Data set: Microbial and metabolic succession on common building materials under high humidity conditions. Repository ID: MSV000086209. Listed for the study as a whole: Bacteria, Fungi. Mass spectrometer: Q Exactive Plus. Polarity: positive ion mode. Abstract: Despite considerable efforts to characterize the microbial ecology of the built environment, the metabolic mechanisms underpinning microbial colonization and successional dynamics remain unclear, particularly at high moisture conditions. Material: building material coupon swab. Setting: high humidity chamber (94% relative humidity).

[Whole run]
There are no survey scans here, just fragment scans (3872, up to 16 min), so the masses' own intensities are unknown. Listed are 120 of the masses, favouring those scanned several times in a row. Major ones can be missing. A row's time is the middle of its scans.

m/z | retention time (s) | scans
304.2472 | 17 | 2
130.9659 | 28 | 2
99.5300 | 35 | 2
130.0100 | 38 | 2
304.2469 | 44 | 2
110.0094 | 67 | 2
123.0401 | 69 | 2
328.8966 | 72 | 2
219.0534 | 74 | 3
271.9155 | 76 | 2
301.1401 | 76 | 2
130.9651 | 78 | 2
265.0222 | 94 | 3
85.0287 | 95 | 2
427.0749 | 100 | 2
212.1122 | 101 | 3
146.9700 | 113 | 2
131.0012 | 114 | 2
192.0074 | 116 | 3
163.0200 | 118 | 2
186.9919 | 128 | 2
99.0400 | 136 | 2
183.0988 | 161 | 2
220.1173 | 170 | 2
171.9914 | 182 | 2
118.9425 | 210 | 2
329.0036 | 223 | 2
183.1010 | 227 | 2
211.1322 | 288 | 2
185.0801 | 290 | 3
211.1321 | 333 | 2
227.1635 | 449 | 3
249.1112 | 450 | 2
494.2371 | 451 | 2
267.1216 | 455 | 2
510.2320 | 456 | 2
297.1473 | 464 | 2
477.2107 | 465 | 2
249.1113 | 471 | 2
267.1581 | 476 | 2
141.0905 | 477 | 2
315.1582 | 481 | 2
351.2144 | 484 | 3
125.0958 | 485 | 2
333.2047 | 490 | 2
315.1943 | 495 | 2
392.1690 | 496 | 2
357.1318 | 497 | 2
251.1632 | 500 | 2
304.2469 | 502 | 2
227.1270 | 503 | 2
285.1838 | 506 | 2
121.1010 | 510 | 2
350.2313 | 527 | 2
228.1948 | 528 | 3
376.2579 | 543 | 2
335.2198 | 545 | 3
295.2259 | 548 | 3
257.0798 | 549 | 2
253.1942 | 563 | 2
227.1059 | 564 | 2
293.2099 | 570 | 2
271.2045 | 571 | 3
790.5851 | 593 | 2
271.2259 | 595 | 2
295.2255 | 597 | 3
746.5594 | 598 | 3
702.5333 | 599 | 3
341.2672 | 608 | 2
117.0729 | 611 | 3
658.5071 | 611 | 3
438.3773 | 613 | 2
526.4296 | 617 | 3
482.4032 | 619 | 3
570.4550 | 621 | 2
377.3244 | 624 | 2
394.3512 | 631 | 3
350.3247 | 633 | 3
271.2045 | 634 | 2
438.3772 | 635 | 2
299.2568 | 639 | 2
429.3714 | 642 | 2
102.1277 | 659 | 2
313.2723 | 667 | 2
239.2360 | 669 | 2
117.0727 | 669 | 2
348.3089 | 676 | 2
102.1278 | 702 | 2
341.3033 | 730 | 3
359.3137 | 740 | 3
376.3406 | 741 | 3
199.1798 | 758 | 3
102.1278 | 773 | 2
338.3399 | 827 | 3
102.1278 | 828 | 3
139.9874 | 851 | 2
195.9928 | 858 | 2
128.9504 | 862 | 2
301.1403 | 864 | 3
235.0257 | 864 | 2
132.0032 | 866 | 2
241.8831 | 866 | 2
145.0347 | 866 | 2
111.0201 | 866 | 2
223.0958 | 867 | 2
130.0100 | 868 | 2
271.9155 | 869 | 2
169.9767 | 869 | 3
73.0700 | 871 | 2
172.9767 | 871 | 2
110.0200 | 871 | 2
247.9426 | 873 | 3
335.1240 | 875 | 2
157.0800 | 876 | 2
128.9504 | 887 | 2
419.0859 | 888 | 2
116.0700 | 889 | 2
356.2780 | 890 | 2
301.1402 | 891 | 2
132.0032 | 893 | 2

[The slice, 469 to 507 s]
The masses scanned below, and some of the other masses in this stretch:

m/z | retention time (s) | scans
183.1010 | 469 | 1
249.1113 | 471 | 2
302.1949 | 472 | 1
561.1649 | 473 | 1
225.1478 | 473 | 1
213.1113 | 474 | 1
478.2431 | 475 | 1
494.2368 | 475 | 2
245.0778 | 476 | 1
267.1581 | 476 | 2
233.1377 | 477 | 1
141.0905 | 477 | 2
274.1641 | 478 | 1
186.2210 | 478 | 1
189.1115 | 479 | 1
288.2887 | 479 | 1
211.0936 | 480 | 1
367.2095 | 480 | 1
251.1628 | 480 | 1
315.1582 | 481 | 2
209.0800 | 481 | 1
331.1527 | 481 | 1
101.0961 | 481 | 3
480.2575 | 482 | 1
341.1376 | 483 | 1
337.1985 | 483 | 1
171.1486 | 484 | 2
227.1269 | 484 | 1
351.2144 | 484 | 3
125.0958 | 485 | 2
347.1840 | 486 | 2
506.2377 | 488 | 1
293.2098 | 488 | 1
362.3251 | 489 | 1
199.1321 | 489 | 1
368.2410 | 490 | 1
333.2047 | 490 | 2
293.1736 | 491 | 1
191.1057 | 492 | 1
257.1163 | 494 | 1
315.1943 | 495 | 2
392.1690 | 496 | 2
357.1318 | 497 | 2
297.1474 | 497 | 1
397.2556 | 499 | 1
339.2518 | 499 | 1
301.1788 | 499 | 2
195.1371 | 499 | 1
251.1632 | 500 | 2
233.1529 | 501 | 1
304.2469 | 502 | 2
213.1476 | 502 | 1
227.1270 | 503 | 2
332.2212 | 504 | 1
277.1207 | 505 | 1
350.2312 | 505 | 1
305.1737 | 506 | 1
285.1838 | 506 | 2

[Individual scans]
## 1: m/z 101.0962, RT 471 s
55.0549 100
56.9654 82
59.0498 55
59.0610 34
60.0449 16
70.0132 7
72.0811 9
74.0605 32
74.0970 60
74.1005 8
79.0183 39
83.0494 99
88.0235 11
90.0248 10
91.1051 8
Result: Best ion formula, uncertain: C6H13O+. This scan alone may not settle the call. Much of the strong signal is not assigned to this ion.

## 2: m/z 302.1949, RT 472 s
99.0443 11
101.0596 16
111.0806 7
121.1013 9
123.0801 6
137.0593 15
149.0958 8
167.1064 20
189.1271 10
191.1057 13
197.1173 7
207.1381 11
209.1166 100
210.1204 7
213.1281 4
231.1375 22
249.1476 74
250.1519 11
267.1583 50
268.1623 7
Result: C15H28NO5+; most likely C15H24O5 as [M+NH4]+. No structure assigned.
Peak formulas, by exact mass: 99.0443 C5H7O2+; 101.0596 C5H9O2+; 111.0806 C7H11O+; 121.1013 C9H13+; 123.0801 C8H11O+; 137.0593 C8H9O2+; 149.0958 C10H13O+; 167.1064 C10H15O2+; 189.1271 C13H17O+; 191.1057 C12H15O2+; 197.1173 C11H17O3+; 207.1381 C13H19O2+; 209.1166 C12H17O3+; 213.1281 C15H17O+; 231.1375 C15H19O2+; 249.1476 C15H21O3+ loss of 2 H2O + NH3; 267.1583 C15H23O4+ loss of H2O + NH3

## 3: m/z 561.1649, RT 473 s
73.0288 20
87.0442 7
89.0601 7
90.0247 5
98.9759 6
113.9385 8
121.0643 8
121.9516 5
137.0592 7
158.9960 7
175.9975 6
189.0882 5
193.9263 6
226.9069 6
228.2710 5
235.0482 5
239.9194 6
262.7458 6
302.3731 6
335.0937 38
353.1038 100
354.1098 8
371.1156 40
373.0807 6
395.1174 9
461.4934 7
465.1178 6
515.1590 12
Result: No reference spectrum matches. No formula scored well. Fragments with one fitting formula: 89.0601 C4H9O2+, 87.0442 C4H7O2+, 73.0288 C3H5O2+.

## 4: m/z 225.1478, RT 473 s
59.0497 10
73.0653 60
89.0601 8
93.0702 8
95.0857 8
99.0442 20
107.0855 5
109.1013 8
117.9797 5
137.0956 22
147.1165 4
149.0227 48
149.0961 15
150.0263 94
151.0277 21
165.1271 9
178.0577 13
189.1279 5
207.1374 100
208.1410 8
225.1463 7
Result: C13H21O3+; most likely C13H20O3 as [M+H]+. No structure assigned.
Peak formulas, by exact mass: 59.0497 C3H7O+; 73.0653 C4H9O+; 93.0702 C7H9+; 95.0857 C7H11+; 99.0442 C5H7O2+; 107.0855 C8H11+; 109.1013 C8H13+; 137.0956 C9H13O+ loss of C4H8O2; 147.1165 C11H15+ loss of C2H6O3; 149.0961 C10H13O+ loss of C3H8O2; 165.1271 C11H17O+ loss of C2H4O2; 189.1279 C13H17O+ loss of 2 H2O; 207.1374 C13H19O2+ loss of H2O; 225.1463 C13H21O3+ (precursor)

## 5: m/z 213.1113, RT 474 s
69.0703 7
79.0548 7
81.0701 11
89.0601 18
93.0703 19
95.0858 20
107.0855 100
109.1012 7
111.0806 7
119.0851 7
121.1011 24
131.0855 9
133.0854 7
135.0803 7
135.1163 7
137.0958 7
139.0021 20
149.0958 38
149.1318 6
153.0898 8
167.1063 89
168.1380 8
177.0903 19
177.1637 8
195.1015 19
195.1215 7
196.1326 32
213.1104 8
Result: C11H17O4+; most likely C11H16O4 as [M+H]+. No structure assigned.
Peak formulas, by exact mass: 69.0703 C5H9+; 79.0548 C6H7+; 81.0701 C6H9+; 89.0601 C4H9O2+; 93.0703 C7H9+; 95.0858 C7H11+; 107.0855 C8H11+; 109.1012 C8H13+; 111.0806 C7H11O+; 119.0851 C9H11+ loss of C2H6O4; 121.1011 C9H13+ loss of C2H4O4; 131.0855 C10H11+; 133.0854 C6H13O3+ loss of C5H4O; 135.0803 C9H11O+ loss of C2H6O3; 135.1163 C10H15+ loss of CH2O4; 137.0958 C9H13O+ loss of C2H4O3; 149.0958 C10H13O+ loss of CH2O2 + H2O; 167.1063 C10H15O2+ loss of CH2O2; 177.0903 C11H13O2+ loss of 2 H2O; 195.1015 C11H15O3+ loss of H2O; 213.1104 C11H17O4+ (precursor)

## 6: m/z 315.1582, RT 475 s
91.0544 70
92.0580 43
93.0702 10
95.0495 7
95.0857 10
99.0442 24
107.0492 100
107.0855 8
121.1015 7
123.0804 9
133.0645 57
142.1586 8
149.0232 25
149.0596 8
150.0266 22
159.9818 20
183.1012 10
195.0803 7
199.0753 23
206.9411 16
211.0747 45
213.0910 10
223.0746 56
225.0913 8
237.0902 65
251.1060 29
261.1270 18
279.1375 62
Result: C19H23O4+; most likely C19H22O4 as [M+H]+. No structure assigned.
Peak formulas, by exact mass: 91.0544 C7H7+; 93.0702 C7H9+; 95.0495 C6H7O+; 95.0857 C7H11+; 99.0442 C5H7O2+; 107.0492 C7H7O+; 107.0855 C8H11+; 121.1015 C9H13+; 123.0804 C8H11O+; 133.0645 C9H9O+; 149.0232 C8H5O3+; 149.0596 C9H9O2+; 183.1012 C10H15O3+; 195.0803 C14H11O+; 199.0753 C13H11O2+; 211.0747 C14H11O2+; 213.0910 C14H13O2+; 225.0913 C15H13O2+ loss of C4H10O2; 237.0902 C16H13O2+; 251.1060 C17H15O2+; 261.1270 C19H17O+ loss of 3 H2O; 279.1375 C19H19O2+ loss of 2 H2O
Ranked candidates for C19H22O4 [M+H]+: Oc1ccc2cc1Oc1ccc(cc1)CCC(O)CC(O)CC2 (0.18); Oc1ccc2cc1-c1cc(ccc1O)CCC(O)CC(O)CC2 (0.06); Oc1ccc2cc1Oc1ccc(cc1)C(O)CC(O)CCCC2 (0.03); none of these (0.73)

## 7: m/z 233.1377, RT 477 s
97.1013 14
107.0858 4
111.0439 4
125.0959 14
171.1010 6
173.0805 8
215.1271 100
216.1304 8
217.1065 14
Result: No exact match. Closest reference: Azelaic acid, O=C(O)CCCCCCCC(=O)O ([M+H]+ 189.1121), shifted by +44.0262 (+C2H4O). So [M+H]+ of C11H20O5. The link is tentative.
Peak formulas, by exact mass: 97.1013 C7H13+; 107.0858 C8H11+; 125.0959 C8H13O+; 171.1010 C9H15O3+ loss of C2H6O2; 215.1271 C11H19O4+ loss of H2O

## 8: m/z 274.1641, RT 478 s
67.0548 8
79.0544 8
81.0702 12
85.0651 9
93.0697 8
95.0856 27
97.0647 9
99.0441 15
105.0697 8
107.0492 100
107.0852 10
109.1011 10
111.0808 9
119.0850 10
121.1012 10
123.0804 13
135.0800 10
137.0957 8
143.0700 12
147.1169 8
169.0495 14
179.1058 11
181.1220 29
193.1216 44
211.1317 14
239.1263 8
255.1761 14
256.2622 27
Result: Best ion formula, uncertain: C13H24NO5+.
Peak formulas, by exact mass: 67.0548 C5H7+; 79.0544 C6H7+; 81.0702 C6H9+; 85.0651 C5H9O+; 93.0697 C7H9+; 95.0856 C7H11+; 97.0647 C6H9O+; 99.0441 C5H7O2+; 105.0697 C8H9+; 107.0492 C7H7O+; 107.0852 C8H11+; 109.1011 C8H13+; 111.0808 C7H11O+; 119.0850 C9H11+; 121.1012 C9H13+; 123.0804 C8H11O+; 135.0800 C9H11O+; 137.0957 C9H13O+; 143.0700 C7H11O3+; 147.1169 C11H15+; 179.1058 C11H15O2+; 181.1220 C11H17O2+ loss of C2H7NO3; 193.1216 C12H17O2+; 211.1317 C12H19O3+ loss of CH5NO2

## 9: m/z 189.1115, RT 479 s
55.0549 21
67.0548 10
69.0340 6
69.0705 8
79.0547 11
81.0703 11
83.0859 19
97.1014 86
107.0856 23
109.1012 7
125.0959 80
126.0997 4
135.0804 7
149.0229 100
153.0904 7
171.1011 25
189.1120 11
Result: Tentatively Azelaic acid, O=C(O)CCCCCCCC(=O)O (C9H16O4, [M+H]+). Class: Fatty Acyls.
Peak formulas, by exact mass: 55.0549 C4H7+; 67.0548 C5H7+; 69.0340 C4H5O+; 69.0705 C5H9+; 79.0547 C6H7+; 81.0703 C6H9+; 83.0859 C6H11+; 97.1014 C7H13+ loss of C2H4O4; 107.0856 C8H11+; 109.1012 C8H13+ loss of CH4O4; 125.0959 C8H13O+ loss of CH2O2 + H2O; 135.0804 C9H11O+ loss of 3 H2O; 153.0904 C9H13O2+ loss of 2 H2O; 171.1011 C9H15O3+ loss of H2O; 189.1120 C9H17O4+ (precursor)
Ranked candidates for C9H16O4 [M+H]+: Azelaic acid, O=C(O)CCCCCCCC(=O)O (0.64); none of these (0.36)

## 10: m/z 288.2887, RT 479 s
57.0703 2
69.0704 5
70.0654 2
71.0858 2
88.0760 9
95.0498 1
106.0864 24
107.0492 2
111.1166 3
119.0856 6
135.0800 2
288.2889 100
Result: The ion is C17H38NO2+.
Peak formulas, by exact mass: 57.0703 C4H9+; 69.0704 C5H9+; 70.0654 C4H8N+; 71.0858 C5H11+; 88.0760 C4H10NO+; 106.0864 C4H12NO2+; 111.1166 C8H15+; 288.2889 C17H38NO2+ (precursor)

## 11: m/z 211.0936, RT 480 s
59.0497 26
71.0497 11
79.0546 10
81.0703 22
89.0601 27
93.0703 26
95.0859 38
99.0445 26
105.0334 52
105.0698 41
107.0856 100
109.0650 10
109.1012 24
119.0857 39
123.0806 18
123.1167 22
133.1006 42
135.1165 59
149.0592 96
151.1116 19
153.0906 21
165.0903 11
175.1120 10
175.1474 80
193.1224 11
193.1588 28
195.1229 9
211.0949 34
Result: Comes out with scan 9, and the two masses fit one molecule, C9H16O4, as [M+H]+ there and [M+Na]+ here. So this ion is probably C9H16NaO4+.
Peak formulas, by exact mass: 59.0497 C3H7O+; 71.0497 C4H7O+; 79.0546 C6H7+; 81.0703 C6H9+; 89.0601 C4H9O2+; 93.0703 C7H9+; 95.0859 C7H11+; 99.0445 C5H7O2+; 105.0334 C7H5O+; 105.0698 C8H9+; 107.0856 C8H11+; 109.0650 C7H9O+; 109.1012 C8H13+; 119.0857 C9H11+; 123.0806 C8H11O+; 153.0906 C9H13O2+; 211.0949 C9H16NaO4+ (precursor)

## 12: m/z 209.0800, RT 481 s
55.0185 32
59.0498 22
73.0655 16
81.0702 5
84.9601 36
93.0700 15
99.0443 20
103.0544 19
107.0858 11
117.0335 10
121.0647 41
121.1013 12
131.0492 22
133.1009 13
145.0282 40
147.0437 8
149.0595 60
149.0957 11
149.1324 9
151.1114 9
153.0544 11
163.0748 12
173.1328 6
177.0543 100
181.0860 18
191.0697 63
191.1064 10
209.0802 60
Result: Tentative: Sinapaldehyde (C11H12O4, [M+H]+), c1c(C=CC=O)cc(OC)c(O)c1OC, or a close isomer.
Peak formulas, by exact mass: 55.0185 C3H3O+; 93.0700 C7H9+; 103.0544 C8H7+; 117.0335 C8H5O+ loss of C3H8O3; 121.0647 C8H9O+ loss of C3H4O3; 131.0492 C9H7O+ loss of C2H6O3; 145.0282 C9H5O2+; 147.0437 C9H7O2+ loss of C2H6O2; 149.0595 C9H9O2+ loss of C2H4O2; 153.0544 C8H9O3+ loss of C3H4O; 177.0543 C10H9O3+ loss of CH4O; 191.0697 C11H11O3+ loss of H2O; 209.0802 C11H13O4+ (precursor)

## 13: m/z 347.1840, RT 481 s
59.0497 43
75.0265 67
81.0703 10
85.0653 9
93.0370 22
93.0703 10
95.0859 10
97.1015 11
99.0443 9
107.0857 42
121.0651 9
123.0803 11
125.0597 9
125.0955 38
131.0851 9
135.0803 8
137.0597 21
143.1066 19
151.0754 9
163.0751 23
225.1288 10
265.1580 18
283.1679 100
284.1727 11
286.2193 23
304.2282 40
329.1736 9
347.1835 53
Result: The ion is C20H27O5+.
Peak formulas, by exact mass: 59.0497 C3H7O+; 81.0703 C6H9+; 85.0653 C5H9O+; 93.0703 C7H9+; 95.0859 C7H11+; 97.1015 C7H13+; 99.0443 C5H7O2+; 107.0857 C8H11+; 121.0651 C8H9O+; 123.0803 C8H11O+; 125.0597 C7H9O2+; 125.0955 C8H13O+; 131.0851 C10H11+; 135.0803 C9H11O+; 137.0597 C8H9O2+; 143.1066 C8H15O2+; 151.0754 C9H11O2+; 163.0751 C10H11O2+; 265.1580 C19H21O+; 283.1679 C19H23O2+ loss of CH2O2 + H2O; 329.1736 C20H25O4+ loss of H2O; 347.1835 C20H27O5+ (precursor)

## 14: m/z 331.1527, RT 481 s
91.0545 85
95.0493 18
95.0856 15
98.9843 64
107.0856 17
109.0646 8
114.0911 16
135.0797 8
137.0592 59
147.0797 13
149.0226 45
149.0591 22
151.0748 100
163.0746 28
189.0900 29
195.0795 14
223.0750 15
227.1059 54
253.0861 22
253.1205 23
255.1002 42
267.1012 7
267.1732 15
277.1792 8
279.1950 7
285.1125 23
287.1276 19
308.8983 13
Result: C19H23O5+; most likely C19H22O5 as [M+H]+. No structure assigned.
Peak formulas, by exact mass: 91.0545 C7H7+; 95.0493 C6H7O+; 95.0856 C7H11+; 107.0856 C8H11+; 109.0646 C7H9O+; 135.0797 C9H11O+; 137.0592 C8H9O2+; 147.0797 C10H11O+; 149.0226 C8H5O3+; 149.0591 C9H9O2+; 151.0748 C9H11O2+; 163.0746 C10H11O2+; 189.0900 C12H13O2+; 195.0795 C14H11O+; 227.1059 C15H15O2+; 253.0861 C16H13O3+; 255.1002 C16H15O3+ loss of C3H8O2; 267.1012 C17H15O3+; 285.1125 C17H17O4+ loss of C2H6O; 287.1276 C17H19O4+ loss of C2H4O

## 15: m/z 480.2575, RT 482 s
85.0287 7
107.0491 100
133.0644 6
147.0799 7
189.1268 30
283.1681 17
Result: [M+NH4]+ of 2-[1,7-bis(4-hydroxyphenyl)heptan-3-yloxy]-6-(hydroxymethyl)oxane-3,4,5-triol (C25H34O8); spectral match. c1cc(CCC(CCCCc2ccc(O)cc2)OC2OC(CO)C(O)C(O)C2O)ccc1O A positional isomer or stereoisomer could give the same spectrum. Compound class: Diarylheptanoids.
Peak formulas, by exact mass: 85.0287 C4H5O2+; 107.0491 C7H7O+; 133.0644 C9H9O+; 147.0799 C10H11O+; 189.1268 C13H17O+; 283.1681 C19H23O2+

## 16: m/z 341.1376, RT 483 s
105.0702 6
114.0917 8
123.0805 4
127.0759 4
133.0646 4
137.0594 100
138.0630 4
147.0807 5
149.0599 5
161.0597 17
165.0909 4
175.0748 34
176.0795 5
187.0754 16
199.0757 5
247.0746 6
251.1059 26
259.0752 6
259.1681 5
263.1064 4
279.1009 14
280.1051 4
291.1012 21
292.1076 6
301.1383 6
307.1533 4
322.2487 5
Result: The ion is C20H21O5+.
Peak formulas, by exact mass: 105.0702 C8H9+; 123.0805 C8H11O+; 127.0759 C7H11O2+; 133.0646 C9H9O+; 137.0594 C8H9O2+; 147.0807 C10H11O+; 149.0599 C9H9O2+; 161.0597 C10H9O2+; 165.0909 C10H13O2+; 175.0748 C11H11O2+; 187.0754 C12H11O2+; 199.0757 C13H11O2+; 247.0746 C17H11O2+; 251.1059 C17H15O2+ loss of C3H6O3; 259.0752 C18H11O2+; 263.1064 C18H15O2+ loss of C2H6O3; 279.1009 C18H15O3+ loss of C2H6O2; 291.1012 C19H15O3+
Ranked candidates for C20H22O6 [M+H-H2O]+: Dehydrodiconiferyl alcohol, COc1cc(C2Oc3c(OC)cc(C=CCO)cc3C2CO)ccc1O (0.06); pinoresinol, COc1cc(C2OCC3C(c4ccc(O)c(OC)c4)OCC23)ccc1O (0.06); none of these (0.88)

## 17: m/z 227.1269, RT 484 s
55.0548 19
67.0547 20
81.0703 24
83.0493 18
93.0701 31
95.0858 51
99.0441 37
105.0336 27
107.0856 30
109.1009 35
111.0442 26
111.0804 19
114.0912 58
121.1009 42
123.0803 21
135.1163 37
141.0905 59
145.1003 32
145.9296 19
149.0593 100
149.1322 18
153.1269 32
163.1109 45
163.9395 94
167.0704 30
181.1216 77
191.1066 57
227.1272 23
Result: C12H19O4+; most likely C12H18O4 as [M+H]+. No structure assigned.
Peak formulas, by exact mass: 55.0548 C4H7+; 67.0547 C5H7+; 81.0703 C6H9+; 83.0493 C5H7O+; 93.0701 C7H9+; 95.0858 C7H11+; 99.0441 C5H7O2+; 105.0336 C7H5O+; 107.0856 C8H11+; 109.1009 C8H13+; 111.0442 C6H7O2+; 111.0804 C7H11O+; 121.1009 C9H13+; 123.0803 C8H11O+; 135.1163 C10H15+ loss of C2H4O4; 141.0905 C8H13O2+ loss of C4H6O2; 145.1003 C11H13+; 149.0593 C9H9O2+; 149.1322 C11H17+ loss of CH2O4; 153.1269 C10H17O+ loss of C2H2O3; 163.1109 C11H15O+ loss of CH2O2 + H2O; 167.0704 C9H11O3+ loss of C3H8O; 181.1216 C11H17O2+ loss of CH2O2; 191.1066 C12H15O2+ loss of 2 H2O; 227.1272 C12H19O4+ (precursor)

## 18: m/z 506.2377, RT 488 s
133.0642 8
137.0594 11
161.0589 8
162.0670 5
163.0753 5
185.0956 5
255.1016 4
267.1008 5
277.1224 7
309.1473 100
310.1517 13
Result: C26H36NO9+; most likely C26H32O9 as [M+NH4]+. No structure assigned.
Peak formulas, by exact mass: 133.0642 C9H9O+; 137.0594 C8H9O2+; 161.0589 C10H9O2+; 163.0753 C10H11O2+; 185.0956 C13H13O+; 255.1016 C16H15O3+; 267.1008 C17H15O3+; 277.1224 C19H17O2+; 309.1473 C20H21O3+

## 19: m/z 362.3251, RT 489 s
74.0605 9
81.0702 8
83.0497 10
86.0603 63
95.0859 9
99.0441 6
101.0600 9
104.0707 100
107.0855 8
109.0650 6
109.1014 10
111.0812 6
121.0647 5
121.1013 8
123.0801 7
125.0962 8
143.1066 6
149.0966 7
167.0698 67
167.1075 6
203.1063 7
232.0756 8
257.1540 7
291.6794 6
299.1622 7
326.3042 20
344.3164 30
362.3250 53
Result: Best ion formula, uncertain: C20H44NO4+.
Peak formulas, by exact mass: 74.0605 C3H8NO+; 81.0702 C6H9+; 83.0497 C5H7O+; 86.0603 C4H8NO+; 95.0859 C7H11+; 99.0441 C5H7O2+; 101.0600 C5H9O2+; 104.0707 C4H10NO2+; 107.0855 C8H11+; 109.0650 C7H9O+; 109.1014 C8H13+; 111.0812 C7H11O+; 121.0647 C8H9O+; 121.1013 C9H13+; 123.0801 C8H11O+; 125.0962 C8H13O+; 143.1066 C8H15O2+; 149.0966 C10H13O+; 326.3042 C20H40NO2+ loss of 2 H2O; 344.3164 C20H42NO3+ loss of H2O; 362.3250 C20H44NO4+ (precursor)

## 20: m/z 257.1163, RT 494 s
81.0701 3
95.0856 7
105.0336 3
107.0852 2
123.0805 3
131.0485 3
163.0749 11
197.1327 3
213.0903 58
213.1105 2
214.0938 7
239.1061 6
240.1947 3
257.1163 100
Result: The ion is C16H17O3+.
Peak formulas, by exact mass: 81.0701 C6H9+; 95.0856 C7H11+; 105.0336 C7H5O+; 107.0852 C8H11+; 123.0805 C8H11O+; 131.0485 C9H7O+; 163.0749 C10H11O2+ loss of C6H6O; 213.0903 C14H13O2+ loss of C2H4O; 239.1061 C16H15O2+ loss of H2O; 257.1163 C16H17O3+ (precursor)

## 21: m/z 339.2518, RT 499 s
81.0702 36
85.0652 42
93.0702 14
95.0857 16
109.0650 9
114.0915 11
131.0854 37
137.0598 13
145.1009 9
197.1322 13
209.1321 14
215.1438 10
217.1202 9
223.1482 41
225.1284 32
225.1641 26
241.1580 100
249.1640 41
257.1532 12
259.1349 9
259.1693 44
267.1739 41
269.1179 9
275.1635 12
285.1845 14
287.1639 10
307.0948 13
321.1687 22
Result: The ion is C20H35O4+.
Peak formulas, by exact mass: 81.0702 C6H9+; 85.0652 C5H9O+; 93.0702 C7H9+; 95.0857 C7H11+; 109.0650 C7H9O+; 131.0854 C10H11+; 137.0598 C8H9O2+; 145.1009 C11H13+; 223.1482 C17H19+; 225.1641 C17H21+; 241.1580 C17H21O+; 259.1693 C17H23O2+

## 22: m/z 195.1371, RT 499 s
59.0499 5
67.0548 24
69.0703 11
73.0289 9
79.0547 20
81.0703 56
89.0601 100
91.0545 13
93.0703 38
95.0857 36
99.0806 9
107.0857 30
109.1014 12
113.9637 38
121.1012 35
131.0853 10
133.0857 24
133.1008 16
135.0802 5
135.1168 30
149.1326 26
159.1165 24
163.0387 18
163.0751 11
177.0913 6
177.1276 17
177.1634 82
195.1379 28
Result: The ion is C12H19O2+.
Peak formulas, by exact mass: 59.0499 C3H7O+; 67.0548 C5H7+; 69.0703 C5H9+; 73.0289 C3H5O2+; 79.0547 C6H7+; 81.0703 C6H9+; 91.0545 C7H7+; 93.0703 C7H9+; 95.0857 C7H11+; 99.0806 C6H11O+ loss of C6H8O; 107.0857 C8H11+ loss of C4H8O2; 109.1014 C8H13+ loss of C4H6O2; 121.1012 C9H13+ loss of C3H6O2; 131.0853 C10H11+; 133.1008 C10H13+ loss of C2H6O2; 135.0802 C9H11O+ loss of C3H8O; 135.1168 C10H15+ loss of C2H4O2; 149.1326 C11H17+ loss of CH2O2; 159.1165 C12H15+ loss of 2 H2O; 177.1276 C12H17O+ loss of H2O; 195.1379 C12H19O2+ (precursor)

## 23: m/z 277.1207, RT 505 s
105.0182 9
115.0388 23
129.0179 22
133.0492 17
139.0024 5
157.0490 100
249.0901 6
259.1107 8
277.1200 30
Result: Formula only (level 4): C11H20N2O4S, [M+H]+.
Peak formulas, by exact mass: 105.0182 C3H5O4+; 115.0388 C5H7O3+; 129.0179 C5H5O4+; 133.0492 C5H9O4+; 157.0490 C7H9O4+; 249.0901 C9H17N2O4S+ loss of C2H4; 259.1107 C11H19N2O3S+ loss of H2O; 277.1200 C11H21N2O4S+ (precursor)

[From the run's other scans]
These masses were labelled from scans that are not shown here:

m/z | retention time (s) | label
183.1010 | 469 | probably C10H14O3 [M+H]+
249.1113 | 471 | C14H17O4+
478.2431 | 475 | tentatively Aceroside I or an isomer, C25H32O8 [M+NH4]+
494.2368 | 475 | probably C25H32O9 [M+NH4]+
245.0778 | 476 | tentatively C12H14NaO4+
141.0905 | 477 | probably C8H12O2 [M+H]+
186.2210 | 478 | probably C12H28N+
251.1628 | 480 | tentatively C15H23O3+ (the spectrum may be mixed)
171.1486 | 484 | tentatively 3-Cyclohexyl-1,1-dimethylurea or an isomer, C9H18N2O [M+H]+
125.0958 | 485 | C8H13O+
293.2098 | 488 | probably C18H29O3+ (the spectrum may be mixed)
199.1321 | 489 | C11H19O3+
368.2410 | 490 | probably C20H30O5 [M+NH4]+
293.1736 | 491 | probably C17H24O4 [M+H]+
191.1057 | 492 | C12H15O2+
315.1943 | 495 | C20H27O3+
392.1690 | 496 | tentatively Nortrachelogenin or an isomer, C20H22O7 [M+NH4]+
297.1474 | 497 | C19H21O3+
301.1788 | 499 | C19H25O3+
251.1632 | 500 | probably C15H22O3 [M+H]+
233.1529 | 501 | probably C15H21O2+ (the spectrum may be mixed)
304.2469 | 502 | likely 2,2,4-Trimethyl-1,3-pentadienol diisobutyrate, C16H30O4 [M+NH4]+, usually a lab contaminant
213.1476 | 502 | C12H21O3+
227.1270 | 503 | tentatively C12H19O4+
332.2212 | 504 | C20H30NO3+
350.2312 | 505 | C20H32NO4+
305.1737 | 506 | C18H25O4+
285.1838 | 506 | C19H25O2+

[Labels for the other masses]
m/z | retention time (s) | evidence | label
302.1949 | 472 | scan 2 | probably C15H24O5 [M+NH4]+
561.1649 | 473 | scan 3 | unknown
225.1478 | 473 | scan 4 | probably C13H20O3 [M+H]+
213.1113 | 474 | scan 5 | probably C11H16O4 [M+H]+
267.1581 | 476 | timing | probably [M+H-H2O]+ of the molecule that gives 302.1949 (C15H24O5)
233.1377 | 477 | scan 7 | probably C11H20O5 [M+H]+
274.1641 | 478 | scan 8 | tentatively C13H24NO5+
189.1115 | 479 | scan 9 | tentatively Azelaic acid, C9H16O4 [M+H]+
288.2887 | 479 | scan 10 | C17H38NO2+
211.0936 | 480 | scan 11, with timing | probably [M+Na]+ of the molecule that gives 189.1115 (tentatively Azelaic acid)
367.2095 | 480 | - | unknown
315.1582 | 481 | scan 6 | probably C19H22O4 [M+H]+
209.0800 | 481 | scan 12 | tentatively Sinapaldehyde or an isomer, C11H12O4 [M+H]+
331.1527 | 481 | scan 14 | probably C19H22O5 [M+H]+
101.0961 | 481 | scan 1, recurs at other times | tentatively C6H13O+ (the spectrum may be mixed) (perhaps background, or a peak's tail)
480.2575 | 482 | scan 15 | putatively 2-[1,7-bis(4-hydroxyphenyl)heptan-3-yloxy]-6-(hydroxymethyl)oxane-3,4,5-triol or an isomer, C25H34O8 [M+NH4]+
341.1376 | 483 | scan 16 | C20H21O5+
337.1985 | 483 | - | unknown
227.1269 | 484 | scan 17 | probably C12H18O4 [M+H]+
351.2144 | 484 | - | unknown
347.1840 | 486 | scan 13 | C20H27O5+
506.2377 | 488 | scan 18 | probably C26H32O9 [M+NH4]+
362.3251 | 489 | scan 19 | tentatively C20H44NO4+
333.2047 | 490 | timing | probably [M+H-H2O]+ of the molecule that gives 368.2410 (C20H30O5)
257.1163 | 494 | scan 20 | C16H17O3+
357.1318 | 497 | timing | probably [M+H-H2O]+ of the molecule that gives 392.1690 (tentatively Nortrachelogenin or an isomer)
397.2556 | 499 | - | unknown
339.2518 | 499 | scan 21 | C20H35O4+
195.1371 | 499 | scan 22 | C12H19O2+
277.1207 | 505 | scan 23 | probably C11H20N2O4S [M+H]+

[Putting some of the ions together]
- At 472 s, 2 masses probably come from one molecule, C15H24O5: 302.1949 [M+NH4]+ and 267.1581 [M+H-H2O]+.
- At 479 s, 2 masses probably come from one molecule, tentatively Azelaic acid (C9H16O4): 189.1115 [M+H]+ and 211.0936 [M+Na]+.
- At 490 s, 2 masses probably come from one molecule, C20H30O5: 368.2410 [M+NH4]+ and 333.2047 [M+H-H2O]+.
- At 496 s, 2 masses probably come from one molecule, tentatively Nortrachelogenin or an isomer (C20H22O7): 392.1690 [M+NH4]+ and 357.1318 [M+H-H2O]+.